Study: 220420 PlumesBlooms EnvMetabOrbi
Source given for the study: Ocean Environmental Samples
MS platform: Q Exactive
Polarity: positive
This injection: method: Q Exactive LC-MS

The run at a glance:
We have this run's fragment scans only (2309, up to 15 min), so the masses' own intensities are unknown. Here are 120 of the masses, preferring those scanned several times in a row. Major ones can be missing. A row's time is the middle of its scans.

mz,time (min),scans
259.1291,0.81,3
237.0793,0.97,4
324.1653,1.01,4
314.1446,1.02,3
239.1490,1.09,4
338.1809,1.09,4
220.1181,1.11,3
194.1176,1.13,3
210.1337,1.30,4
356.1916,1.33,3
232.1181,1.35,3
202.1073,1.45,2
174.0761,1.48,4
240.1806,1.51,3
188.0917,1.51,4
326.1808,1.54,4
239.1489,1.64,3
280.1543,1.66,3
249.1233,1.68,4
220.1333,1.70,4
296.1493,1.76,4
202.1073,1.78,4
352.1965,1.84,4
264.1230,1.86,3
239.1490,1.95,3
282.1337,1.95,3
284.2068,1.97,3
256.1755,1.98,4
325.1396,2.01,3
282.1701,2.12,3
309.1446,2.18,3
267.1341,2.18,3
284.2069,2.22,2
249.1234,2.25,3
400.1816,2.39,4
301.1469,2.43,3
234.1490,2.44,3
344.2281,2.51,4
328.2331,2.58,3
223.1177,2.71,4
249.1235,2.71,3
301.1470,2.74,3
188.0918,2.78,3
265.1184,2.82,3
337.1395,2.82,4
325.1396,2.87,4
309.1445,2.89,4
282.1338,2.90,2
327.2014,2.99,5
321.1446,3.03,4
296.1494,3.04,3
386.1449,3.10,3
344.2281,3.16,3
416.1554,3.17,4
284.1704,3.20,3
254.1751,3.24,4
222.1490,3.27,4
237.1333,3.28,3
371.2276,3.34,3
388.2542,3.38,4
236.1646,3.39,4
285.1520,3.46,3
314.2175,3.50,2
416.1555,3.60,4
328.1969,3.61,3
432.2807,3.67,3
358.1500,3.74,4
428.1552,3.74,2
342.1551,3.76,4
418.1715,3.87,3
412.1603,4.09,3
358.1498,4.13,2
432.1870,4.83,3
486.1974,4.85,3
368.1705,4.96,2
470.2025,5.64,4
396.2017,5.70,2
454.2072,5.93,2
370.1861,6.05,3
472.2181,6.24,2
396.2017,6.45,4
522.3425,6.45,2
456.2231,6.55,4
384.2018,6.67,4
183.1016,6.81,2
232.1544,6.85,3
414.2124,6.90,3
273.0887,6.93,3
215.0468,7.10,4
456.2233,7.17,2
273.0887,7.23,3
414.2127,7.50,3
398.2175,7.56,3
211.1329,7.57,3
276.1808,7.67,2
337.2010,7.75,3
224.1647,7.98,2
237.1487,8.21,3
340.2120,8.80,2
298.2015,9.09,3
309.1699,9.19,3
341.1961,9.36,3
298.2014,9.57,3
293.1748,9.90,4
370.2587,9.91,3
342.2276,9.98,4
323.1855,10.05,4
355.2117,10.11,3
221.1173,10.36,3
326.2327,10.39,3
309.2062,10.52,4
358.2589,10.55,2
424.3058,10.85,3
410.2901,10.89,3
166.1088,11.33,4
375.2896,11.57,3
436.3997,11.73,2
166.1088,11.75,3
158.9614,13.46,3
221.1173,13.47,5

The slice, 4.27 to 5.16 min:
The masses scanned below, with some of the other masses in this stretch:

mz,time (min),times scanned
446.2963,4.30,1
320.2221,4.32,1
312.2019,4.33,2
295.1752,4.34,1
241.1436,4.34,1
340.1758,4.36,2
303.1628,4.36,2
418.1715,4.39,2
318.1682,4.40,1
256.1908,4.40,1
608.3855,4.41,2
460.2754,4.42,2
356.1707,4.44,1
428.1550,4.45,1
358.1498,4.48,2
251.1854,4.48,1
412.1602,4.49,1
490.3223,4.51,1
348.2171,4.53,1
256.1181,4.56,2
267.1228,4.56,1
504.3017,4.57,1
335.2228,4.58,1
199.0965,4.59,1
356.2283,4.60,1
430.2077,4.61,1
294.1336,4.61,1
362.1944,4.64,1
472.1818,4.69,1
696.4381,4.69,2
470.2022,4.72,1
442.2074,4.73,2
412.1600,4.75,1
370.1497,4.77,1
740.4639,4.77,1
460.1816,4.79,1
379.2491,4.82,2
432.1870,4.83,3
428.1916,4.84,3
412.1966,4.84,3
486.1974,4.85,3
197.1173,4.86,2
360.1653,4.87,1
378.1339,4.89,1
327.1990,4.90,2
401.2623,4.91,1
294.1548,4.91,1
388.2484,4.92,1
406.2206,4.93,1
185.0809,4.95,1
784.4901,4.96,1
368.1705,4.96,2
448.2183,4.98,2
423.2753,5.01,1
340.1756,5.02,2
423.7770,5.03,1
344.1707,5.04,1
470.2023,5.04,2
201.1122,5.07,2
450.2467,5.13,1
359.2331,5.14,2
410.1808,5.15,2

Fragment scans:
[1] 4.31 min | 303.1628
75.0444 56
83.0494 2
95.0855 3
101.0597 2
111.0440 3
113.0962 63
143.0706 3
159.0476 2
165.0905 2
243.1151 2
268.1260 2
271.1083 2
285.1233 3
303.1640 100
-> Candidate ion formulas, none certain: C15H27O4S+ 0.64. If right, neutral C15H26O4S, [M+H]+. Assuming C15H27O4S+: fragment formulas: 143.0706 C7H11O3+, 113.0962 C7H13O+, 111.0440 C6H7O2+, 95.0855 C7H11+, 75.0444 C3H7O2+. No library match.

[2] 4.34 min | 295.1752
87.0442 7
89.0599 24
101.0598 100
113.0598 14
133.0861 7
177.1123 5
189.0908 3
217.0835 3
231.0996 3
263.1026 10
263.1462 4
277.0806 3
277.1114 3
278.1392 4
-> Likely formula C13H26O7 ([M+H]+, ion C13H27O7+).
Peak formulas, by exact mass:
87.0442 C4H7O2+
89.0599 C4H9O2+
101.0598 C5H9O2+ loss of C8H18O5
113.0598 C6H9O2+
133.0861 C6H13O3+ loss of C7H14O4
177.1123 C8H17O4+ loss of C5H10O3

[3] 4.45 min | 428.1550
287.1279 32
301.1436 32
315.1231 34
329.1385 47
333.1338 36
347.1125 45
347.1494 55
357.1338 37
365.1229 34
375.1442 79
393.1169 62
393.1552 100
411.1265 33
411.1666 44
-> Likely formula C19H22O10 ([M+NH4]+, ion C19H26NO10+).
Peak formulas, by exact mass:
287.1279 C17H19O4+ loss of C2H7NO6
301.1436 C18H21O4+ loss of CH5NO6
315.1231 C18H19O5+
333.1338 C18H21O6+ loss of CH5NO4
347.1125 C18H19O7+
365.1229 C18H21O8+ loss of CH5NO2

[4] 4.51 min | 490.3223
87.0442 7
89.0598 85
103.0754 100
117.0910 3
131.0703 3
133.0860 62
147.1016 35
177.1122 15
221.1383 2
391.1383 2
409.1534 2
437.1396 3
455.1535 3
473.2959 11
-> [M+NH4]+ of C21H44O11, probably COCCOCCOCCOCCOCCOCCOCCOCCOCCOCCO. Likely class: Organooxygen compounds.
Peak formulas, by exact mass:
87.0442 C4H7O2+
89.0598 C4H9O2+
103.0754 C5H11O2+ from *CCOCCOC
133.0860 C6H13O3+
147.1016 C7H15O3+ from *CCOCCOCCOC
177.1122 C8H17O4+
473.2959 C21H45O11+ loss of NH3
Structure candidates for C21H44O11 [M+NH4]+, most likely first:
COCCOCCOCCOCCOCCOCCOCCOCCOCCOCCO: 0.75
something else: 0.25

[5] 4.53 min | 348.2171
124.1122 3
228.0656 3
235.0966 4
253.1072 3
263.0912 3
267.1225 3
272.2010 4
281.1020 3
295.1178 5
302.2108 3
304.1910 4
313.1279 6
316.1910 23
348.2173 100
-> Likely formula C20H29NO4 ([M+H]+, ion C20H30NO4+).
Peak formulas, by exact mass:
124.1122 C8H14N+
235.0966 C13H15O4+ loss of C7H15N
272.2010 C18H26NO+ loss of C2H4O3
302.2108 C19H28NO2+ loss of CH2O2
304.1910 C18H26NO3+ loss of C2H4O
316.1910 C19H26NO3+ loss of CH4O
348.2173 C20H30NO4+ (precursor)

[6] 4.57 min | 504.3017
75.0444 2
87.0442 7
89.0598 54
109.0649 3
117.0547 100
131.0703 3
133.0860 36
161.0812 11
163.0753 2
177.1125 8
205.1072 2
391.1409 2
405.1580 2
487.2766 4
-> [M+NH4]+ of C21H42O12, probably COC(=O)COCCOCCOCCOCCOCCOCCOCCOCCOCCO. Likely class: Carboxylic acids and derivatives.
Peak formulas, by exact mass:
87.0442 C4H7O2+
89.0598 C4H9O2+ from *CCOCCO
117.0547 C5H9O3+
133.0860 C6H13O3+ from *CCOCCOCCO
161.0812 C7H13O4+
177.1125 C8H17O4+ from *CCOCCOCCOCCO
487.2766 C21H43O12+ loss of NH3
Structure candidates for C21H42O12 [M+NH4]+, most likely first:
COC(=O)COCCOCCOCCOCCOCCOCCOCCOCCOCCO: 0.76
something else: 0.24

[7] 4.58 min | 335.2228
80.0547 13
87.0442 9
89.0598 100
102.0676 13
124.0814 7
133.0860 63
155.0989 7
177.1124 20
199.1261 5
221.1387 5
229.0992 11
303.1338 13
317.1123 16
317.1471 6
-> Ion formula probably C20H31O4+.
Peak formulas, by exact mass:
87.0442 C4H7O2+

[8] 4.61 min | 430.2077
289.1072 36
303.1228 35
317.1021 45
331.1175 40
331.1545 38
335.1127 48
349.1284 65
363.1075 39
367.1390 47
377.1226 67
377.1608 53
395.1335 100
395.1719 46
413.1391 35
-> Likely formula C20H28O9 ([M+NH4]+, ion C20H32NO9+).
Peak formulas, by exact mass:
303.1228 C17H19O5+
317.1021 C17H17O6+
331.1175 C18H19O6+
331.1545 C19H23O5+
335.1127 C17H19O7+
349.1284 C18H21O7+
367.1390 C18H23O8+
377.1608 C20H25O7+ loss of 2 H2O + NH3

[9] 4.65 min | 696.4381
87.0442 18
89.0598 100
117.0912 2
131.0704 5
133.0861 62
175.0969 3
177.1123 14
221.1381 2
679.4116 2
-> [M+NH4]+ of C30H62O16, probably HO-PEG15-OH, OCCOCCOCCOCCOCCOCCOCCOCCOCCOCCOCCOCCOCCOCCOCCO. Likely class: Organooxygen compounds.
Peak formulas, by exact mass:
87.0442 C4H7O2+
89.0598 C4H9O2+ from *CCOCCO
131.0704 C6H11O3+
133.0861 C6H13O3+ from *CCOCCOCCO
177.1123 C8H17O4+ from *CCOCCOCCOCCO
Structure candidates for C30H62O16 [M+NH4]+, most likely first:
HO-PEG15-OH, OCCOCCOCCOCCOCCOCCOCCOCCOCCOCCOCCOCCOCCOCCOCCO: 0.89
something else: 0.11

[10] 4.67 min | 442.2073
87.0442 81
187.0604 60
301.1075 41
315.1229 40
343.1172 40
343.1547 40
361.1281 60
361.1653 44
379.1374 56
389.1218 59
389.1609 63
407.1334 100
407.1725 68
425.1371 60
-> Likely formula C21H28O9 ([M+NH4]+, ion C21H32NO9+).
Peak formulas, by exact mass:
87.0442 C4H7O2+
187.0604 C8H11O5+
315.1229 C18H19O5+
343.1172 C19H19O6+
343.1547 C20H23O5+
361.1281 C19H21O7+
361.1653 C20H25O6+
389.1609 C21H25O7+ loss of 2 H2O + NH3

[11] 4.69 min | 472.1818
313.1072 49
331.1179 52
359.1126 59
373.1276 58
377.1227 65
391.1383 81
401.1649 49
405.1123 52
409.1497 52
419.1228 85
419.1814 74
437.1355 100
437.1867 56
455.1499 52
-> Likely formula C21H26O11 ([M+NH4]+, ion C21H30NO11+).
Peak formulas, by exact mass:
313.1072 C18H17O5+
331.1179 C18H19O6+
359.1126 C19H19O7+
373.1276 C20H21O7+
377.1227 C19H21O8+
391.1383 C20H23O8+
409.1497 C20H25O9+ loss of CH5NO2

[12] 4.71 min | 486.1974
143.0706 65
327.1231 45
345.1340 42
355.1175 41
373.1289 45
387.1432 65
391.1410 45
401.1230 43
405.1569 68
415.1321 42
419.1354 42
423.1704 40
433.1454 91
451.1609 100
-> The ion is C22H32NO11+.
Peak formulas, by exact mass:
143.0706 C7H11O3+
327.1231 C19H19O5+
345.1340 C19H21O6+
355.1175 C20H19O6+
373.1289 C20H21O7+
387.1432 C21H23O7+
401.1230 C21H21O8+
451.1609 C22H27O10+ loss of H2O + NH3

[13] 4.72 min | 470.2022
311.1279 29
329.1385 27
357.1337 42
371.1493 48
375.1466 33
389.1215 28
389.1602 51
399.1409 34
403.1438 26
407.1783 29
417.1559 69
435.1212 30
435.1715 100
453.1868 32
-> The ion is C22H32NO10+.

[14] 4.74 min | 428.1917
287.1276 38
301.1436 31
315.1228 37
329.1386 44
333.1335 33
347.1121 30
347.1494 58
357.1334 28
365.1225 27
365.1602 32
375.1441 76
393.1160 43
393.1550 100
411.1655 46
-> Likely formula C20H26O9 ([M+NH4]+, ion C20H30NO9+).
Peak formulas, by exact mass:
287.1276 C17H19O4+
301.1436 C18H21O4+
315.1228 C18H19O5+
329.1386 C19H21O5+
333.1335 C18H21O6+
347.1121 C18H19O7+
347.1494 C19H23O6+
357.1334 C20H21O6+
365.1225 C18H21O8+
365.1602 C19H25O7+ loss of CH5NO2
375.1441 C20H23O7+ loss of 2 H2O + NH3
393.1550 C20H25O8+ loss of H2O + NH3
411.1655 C20H27O9+ loss of NH3

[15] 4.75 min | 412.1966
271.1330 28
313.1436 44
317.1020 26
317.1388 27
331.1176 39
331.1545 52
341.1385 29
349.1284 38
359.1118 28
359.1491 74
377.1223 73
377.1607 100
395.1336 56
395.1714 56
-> Likely formula C20H26O8 ([M+NH4]+, ion C20H30NO8+).
Peak formulas, by exact mass:
271.1330 C17H19O3+
313.1436 C19H21O4+
317.1020 C17H17O6+
317.1388 C18H21O5+
331.1176 C18H19O6+
331.1545 C19H23O5+
341.1385 C20H21O5+
349.1284 C18H21O7+
359.1491 C20H23O6+ loss of 2 H2O + NH3
377.1607 C20H25O7+ loss of H2O + NH3
395.1714 C20H27O8+ loss of NH3

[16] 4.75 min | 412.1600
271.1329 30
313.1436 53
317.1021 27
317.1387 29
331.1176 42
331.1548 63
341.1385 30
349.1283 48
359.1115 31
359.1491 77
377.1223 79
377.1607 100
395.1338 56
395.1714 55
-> Likely formula C19H22O9 ([M+NH4]+, ion C19H26NO9+).
Peak formulas, by exact mass:
271.1329 C17H19O3+ loss of C2H7NO6
317.1021 C17H17O6+
317.1387 C18H21O5+ loss of CH5NO4
331.1176 C18H19O6+
349.1283 C18H21O7+ loss of CH5NO2
377.1223 C19H21O8+ loss of H2O + NH3
395.1338 C19H23O9+ loss of NH3

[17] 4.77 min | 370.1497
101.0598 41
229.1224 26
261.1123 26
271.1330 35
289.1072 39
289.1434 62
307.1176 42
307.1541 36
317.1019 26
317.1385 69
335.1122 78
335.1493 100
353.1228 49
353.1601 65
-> Likely formula C17H20O8 ([M+NH4]+, ion C17H24NO8+).
Peak formulas, by exact mass:
101.0598 C5H9O2+
229.1224 C15H17O2+ loss of C2H7NO6
261.1123 C15H17O4+ loss of C2H7NO4
289.1072 C16H17O5+
307.1176 C16H19O6+ loss of CH5NO2
317.1019 C17H17O6+ loss of 2 H2O + NH3
335.1122 C17H19O7+ loss of H2O + NH3
353.1228 C17H21O8+ loss of NH3

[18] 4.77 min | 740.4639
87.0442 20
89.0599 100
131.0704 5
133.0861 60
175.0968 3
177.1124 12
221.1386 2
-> [M+NH4]+ of C32H66O17, probably HO-PEG16-OH, OCCOCCOCCOCCOCCOCCOCCOCCOCCOCCOCCOCCOCCOCCOCCOCCO.
Peak formulas, by exact mass:
87.0442 C4H7O2+
89.0599 C4H9O2+ from *CCOCCO
131.0704 C6H11O3+
133.0861 C6H13O3+ from *CCOCCOCCO
177.1124 C8H17O4+ from *CCOCCOCCOCCO
Structure candidates for C32H66O17 [M+NH4]+, most likely first:
HO-PEG16-OH, OCCOCCOCCOCCOCCOCCOCCOCCOCCOCCOCCOCCOCCOCCOCCOCCO: 0.84
something else: 0.16

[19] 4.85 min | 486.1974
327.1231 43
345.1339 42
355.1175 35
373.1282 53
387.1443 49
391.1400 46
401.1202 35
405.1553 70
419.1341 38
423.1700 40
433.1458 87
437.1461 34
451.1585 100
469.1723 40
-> The ion is C22H32NO11+.
Peak formulas, by exact mass:
327.1231 C19H19O5+
345.1339 C19H21O6+
355.1175 C20H19O6+
373.1282 C20H21O7+
387.1443 C21H23O7+
391.1400 C20H23O8+
405.1553 C21H25O8+
419.1341 C21H23O9+

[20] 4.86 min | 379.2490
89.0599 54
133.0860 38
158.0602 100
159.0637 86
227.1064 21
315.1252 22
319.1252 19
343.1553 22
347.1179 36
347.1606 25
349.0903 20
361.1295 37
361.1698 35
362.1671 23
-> Ion formula probably C22H35O5+. This scan alone may not settle the call.

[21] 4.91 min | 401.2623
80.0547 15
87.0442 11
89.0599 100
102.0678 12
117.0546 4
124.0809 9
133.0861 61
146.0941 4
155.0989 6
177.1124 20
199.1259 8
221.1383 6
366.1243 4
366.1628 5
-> Fragments with one fitting formula: 133.0861 C6H13O3+, 89.0599 C4H9O2+, 87.0442 C4H7O2+. Often a marker: 133.0861 (polyethylene glycol unit), 89.0599 (polyethylene glycol unit); isomers are possible. No confident formula. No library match.

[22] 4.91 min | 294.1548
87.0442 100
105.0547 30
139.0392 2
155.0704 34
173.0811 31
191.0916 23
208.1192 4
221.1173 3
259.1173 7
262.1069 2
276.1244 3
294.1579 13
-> Tentatively 3R-[3R-(3R-Hydroxybutyryloxy)-butyryloxy)buteric acid, CC(O)CC(=O)OC(C)CC(=O)OC(C)CC(=O)O (C12H20O7, [M+NH4]+). Likely class: Carboxylic acids and derivatives.
Peak formulas, by exact mass:
87.0442 C4H7O2+
105.0547 C4H9O3+ loss of C8H15NO4
155.0704 C8H11O3+
173.0811 C8H13O4+ loss of C4H11NO3
191.0916 C8H15O5+ loss of C4H9NO2
259.1173 C12H19O6+ loss of H2O + NH3
294.1579 C12H24NO7+ (precursor)
Structure candidates for C12H20O7 [M+NH4]+, most likely first:
3R-[3R-(3R-Hydroxybutyryloxy)-butyryloxy)buteric acid, CC(O)CC(=O)OC(C)CC(=O)OC(C)CC(=O)O: 0.70
something else: 0.30

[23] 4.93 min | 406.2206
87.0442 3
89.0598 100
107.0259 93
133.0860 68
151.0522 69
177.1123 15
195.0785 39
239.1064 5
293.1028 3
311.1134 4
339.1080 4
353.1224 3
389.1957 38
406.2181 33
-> Tentatively OCCOCCOCCOCCOCCOCCOCCOCCCl (C16H33ClO8, [M+NH4]+). Likely class: Organooxygen compounds.
Peak formulas, by exact mass:
89.0598 C4H9O2+
107.0259 C4H8ClO+
133.0860 C6H13O3+
151.0522 C6H12ClO2+
177.1123 C8H17O4+
195.0785 C8H16ClO3+
406.2181 C16H37ClNO8+ (precursor)
Structure candidates for C16H33ClO8 [M+NH4]+, most likely first:
OCCOCCOCCOCCOCCOCCOCCOCCCl: 0.67
something else: 0.33

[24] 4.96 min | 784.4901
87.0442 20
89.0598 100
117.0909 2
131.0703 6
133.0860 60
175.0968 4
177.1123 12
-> [M+NH4]+ of C34H70O18, probably HO-PEG17-OH, OCCOCCOCCOCCOCCOCCOCCOCCOCCOCCOCCOCCOCCOCCOCCOCCOCCO.
Peak formulas, by exact mass:
87.0442 C4H7O2+
89.0598 C4H9O2+ from *CCOCCO
131.0703 C6H11O3+
133.0860 C6H13O3+ from *CCOCCOCCO
175.0968 C8H15O4+
177.1123 C8H17O4+ from *CCOCCOCCOCCO
Structure candidates for C34H70O18 [M+NH4]+, most likely first:
HO-PEG17-OH, OCCOCCOCCOCCOCCOCCOCCOCCOCCOCCOCCOCCOCCOCCOCCOCCOCCO: 0.87
something else: 0.13

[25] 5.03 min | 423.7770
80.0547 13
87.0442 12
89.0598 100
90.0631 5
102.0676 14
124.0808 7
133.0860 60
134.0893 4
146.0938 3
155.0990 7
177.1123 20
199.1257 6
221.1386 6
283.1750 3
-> Fragments with one fitting formula: 133.0860 C6H13O3+, 89.0598 C4H9O2+, 87.0442 C4H7O2+. Often a marker: 133.0860 (polyethylene glycol unit), 89.0598 (polyethylene glycol unit); isomers are possible. No confident formula. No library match.

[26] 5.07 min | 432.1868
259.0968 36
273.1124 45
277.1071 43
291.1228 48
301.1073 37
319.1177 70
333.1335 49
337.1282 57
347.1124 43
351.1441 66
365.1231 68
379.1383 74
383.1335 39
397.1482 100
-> Likely formula C19H26O10 ([M+NH4]+, ion C19H30NO10+).
Peak formulas, by exact mass:
273.1124 C16H17O4+
291.1228 C16H19O5+
301.1073 C17H17O5+
319.1177 C17H19O6+
333.1335 C18H21O6+
337.1282 C17H21O7+
347.1124 C18H19O7+
351.1441 C18H23O7+
365.1231 C18H21O8+
379.1383 C19H23O8+ loss of 2 H2O + NH3
383.1335 C18H23O9+

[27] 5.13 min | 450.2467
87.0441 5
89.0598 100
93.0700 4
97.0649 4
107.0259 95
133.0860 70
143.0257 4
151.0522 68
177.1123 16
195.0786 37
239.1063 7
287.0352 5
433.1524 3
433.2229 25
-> [M+NH4]+ of C18H37ClO9, probably OCCOCCOCCOCCOCCOCCOCCOCCOCCCl.
Peak formulas, by exact mass:
87.0441 C4H7O2+
89.0598 C4H9O2+ from *CCOCCO
93.0700 C7H9+
107.0259 C4H8ClO+ from *CCOCCCl
133.0860 C6H13O3+ from *CCOCCOCCO
143.0257 C7H8ClO+
151.0522 C6H12ClO2+ from *CCOCCOCCCl
177.1123 C8H17O4+ from *CCOCCOCCOCCO
195.0786 C8H16ClO3+ from *CCOCCOCCOCCCl
Structure candidates for C18H37ClO9 [M+NH4]+, most likely first:
OCCOCCOCCOCCOCCOCCOCCOCCOCCCl: 0.76
something else: 0.24

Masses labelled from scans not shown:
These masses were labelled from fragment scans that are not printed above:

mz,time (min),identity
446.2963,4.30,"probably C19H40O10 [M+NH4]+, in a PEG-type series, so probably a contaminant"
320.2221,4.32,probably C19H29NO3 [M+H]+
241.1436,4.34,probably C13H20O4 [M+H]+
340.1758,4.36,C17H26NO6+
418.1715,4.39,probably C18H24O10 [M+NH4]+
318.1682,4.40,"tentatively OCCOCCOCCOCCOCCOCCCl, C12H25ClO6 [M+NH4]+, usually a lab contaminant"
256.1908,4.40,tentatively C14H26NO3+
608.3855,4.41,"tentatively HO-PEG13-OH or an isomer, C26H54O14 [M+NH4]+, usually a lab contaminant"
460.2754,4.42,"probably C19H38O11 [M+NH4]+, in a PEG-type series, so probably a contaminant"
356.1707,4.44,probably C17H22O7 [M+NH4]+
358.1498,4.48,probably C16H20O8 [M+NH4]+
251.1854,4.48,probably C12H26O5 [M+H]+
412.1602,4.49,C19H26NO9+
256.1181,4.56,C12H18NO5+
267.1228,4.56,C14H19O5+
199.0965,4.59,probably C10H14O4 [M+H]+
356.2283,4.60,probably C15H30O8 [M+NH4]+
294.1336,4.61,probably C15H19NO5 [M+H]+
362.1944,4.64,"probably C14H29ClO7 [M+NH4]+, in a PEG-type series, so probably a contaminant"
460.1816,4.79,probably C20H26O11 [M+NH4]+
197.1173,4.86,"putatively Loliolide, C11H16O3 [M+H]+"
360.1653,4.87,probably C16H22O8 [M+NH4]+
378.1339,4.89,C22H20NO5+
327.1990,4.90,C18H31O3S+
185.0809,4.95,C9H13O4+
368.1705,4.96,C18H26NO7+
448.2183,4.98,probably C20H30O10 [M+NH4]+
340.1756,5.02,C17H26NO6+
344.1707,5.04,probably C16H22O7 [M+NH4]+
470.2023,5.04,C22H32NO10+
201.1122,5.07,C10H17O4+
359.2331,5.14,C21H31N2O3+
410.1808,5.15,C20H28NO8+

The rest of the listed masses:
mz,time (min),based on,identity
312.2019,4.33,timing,probably [M+NH4]+ of the molecule that gives 295.1752 (C13H26O7)
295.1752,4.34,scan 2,probably C13H26O7 [M+H]+
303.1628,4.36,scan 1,no label
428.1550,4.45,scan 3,probably C19H22O10 [M+NH4]+
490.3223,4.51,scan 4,"likely COCCOCCOCCOCCOCCOCCOCCOCCOCCOCCO, C21H44O11 [M+NH4]+, usually a lab contaminant"
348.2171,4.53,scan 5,probably C20H29NO4 [M+H]+
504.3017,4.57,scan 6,"likely COC(=O)COCCOCCOCCOCCOCCOCCOCCOCCOCCO, C21H42O12 [M+NH4]+, usually a lab contaminant"
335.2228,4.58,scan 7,tentatively C20H31O4+
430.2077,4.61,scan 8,probably C20H28O9 [M+NH4]+
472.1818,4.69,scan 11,probably C21H26O11 [M+NH4]+
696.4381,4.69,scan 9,"likely HO-PEG15-OH, C30H62O16 [M+NH4]+, usually a lab contaminant"
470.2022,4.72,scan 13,probably C22H32NO10+
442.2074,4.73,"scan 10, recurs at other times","probably C21H28O9 [M+NH4]+ (perhaps background, or a peak's tail)"
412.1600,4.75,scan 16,probably C19H22O9 [M+NH4]+
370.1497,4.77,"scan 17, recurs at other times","probably C17H20O8 [M+NH4]+ (perhaps background, or a peak's tail)"
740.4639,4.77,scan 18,"likely HO-PEG16-OH, C32H66O17 [M+NH4]+, usually a lab contaminant"
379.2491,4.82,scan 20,tentatively C22H35O5+
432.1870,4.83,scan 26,probably C19H26O10 [M+NH4]+
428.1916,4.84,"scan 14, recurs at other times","probably C20H26O9 [M+NH4]+ (perhaps background, or a peak's tail)"
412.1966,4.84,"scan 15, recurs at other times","probably C20H26O8 [M+NH4]+ (perhaps background, or a peak's tail)"
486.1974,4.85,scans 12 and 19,C22H32NO11+
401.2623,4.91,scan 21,no label
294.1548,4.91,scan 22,"tentatively 3R-[3R-(3R-Hydroxybutyryloxy)-butyryloxy)buteric acid, C12H20O7 [M+NH4]+"
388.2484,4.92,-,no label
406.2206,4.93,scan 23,"tentatively OCCOCCOCCOCCOCCOCCOCCOCCCl, C16H33ClO8 [M+NH4]+, usually a lab contaminant"
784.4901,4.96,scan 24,"likely HO-PEG17-OH, C34H70O18 [M+NH4]+, usually a lab contaminant"
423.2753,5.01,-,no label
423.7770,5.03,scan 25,no label
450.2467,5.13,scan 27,"likely OCCOCCOCCOCCOCCOCCOCCOCCOCCCl, C18H37ClO9 [M+NH4]+, usually a lab contaminant"

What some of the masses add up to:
- At 4.34 min, 2 masses probably come from one molecule, C13H26O7: 295.1752 [M+H]+ and 312.2019 [M+NH4]+.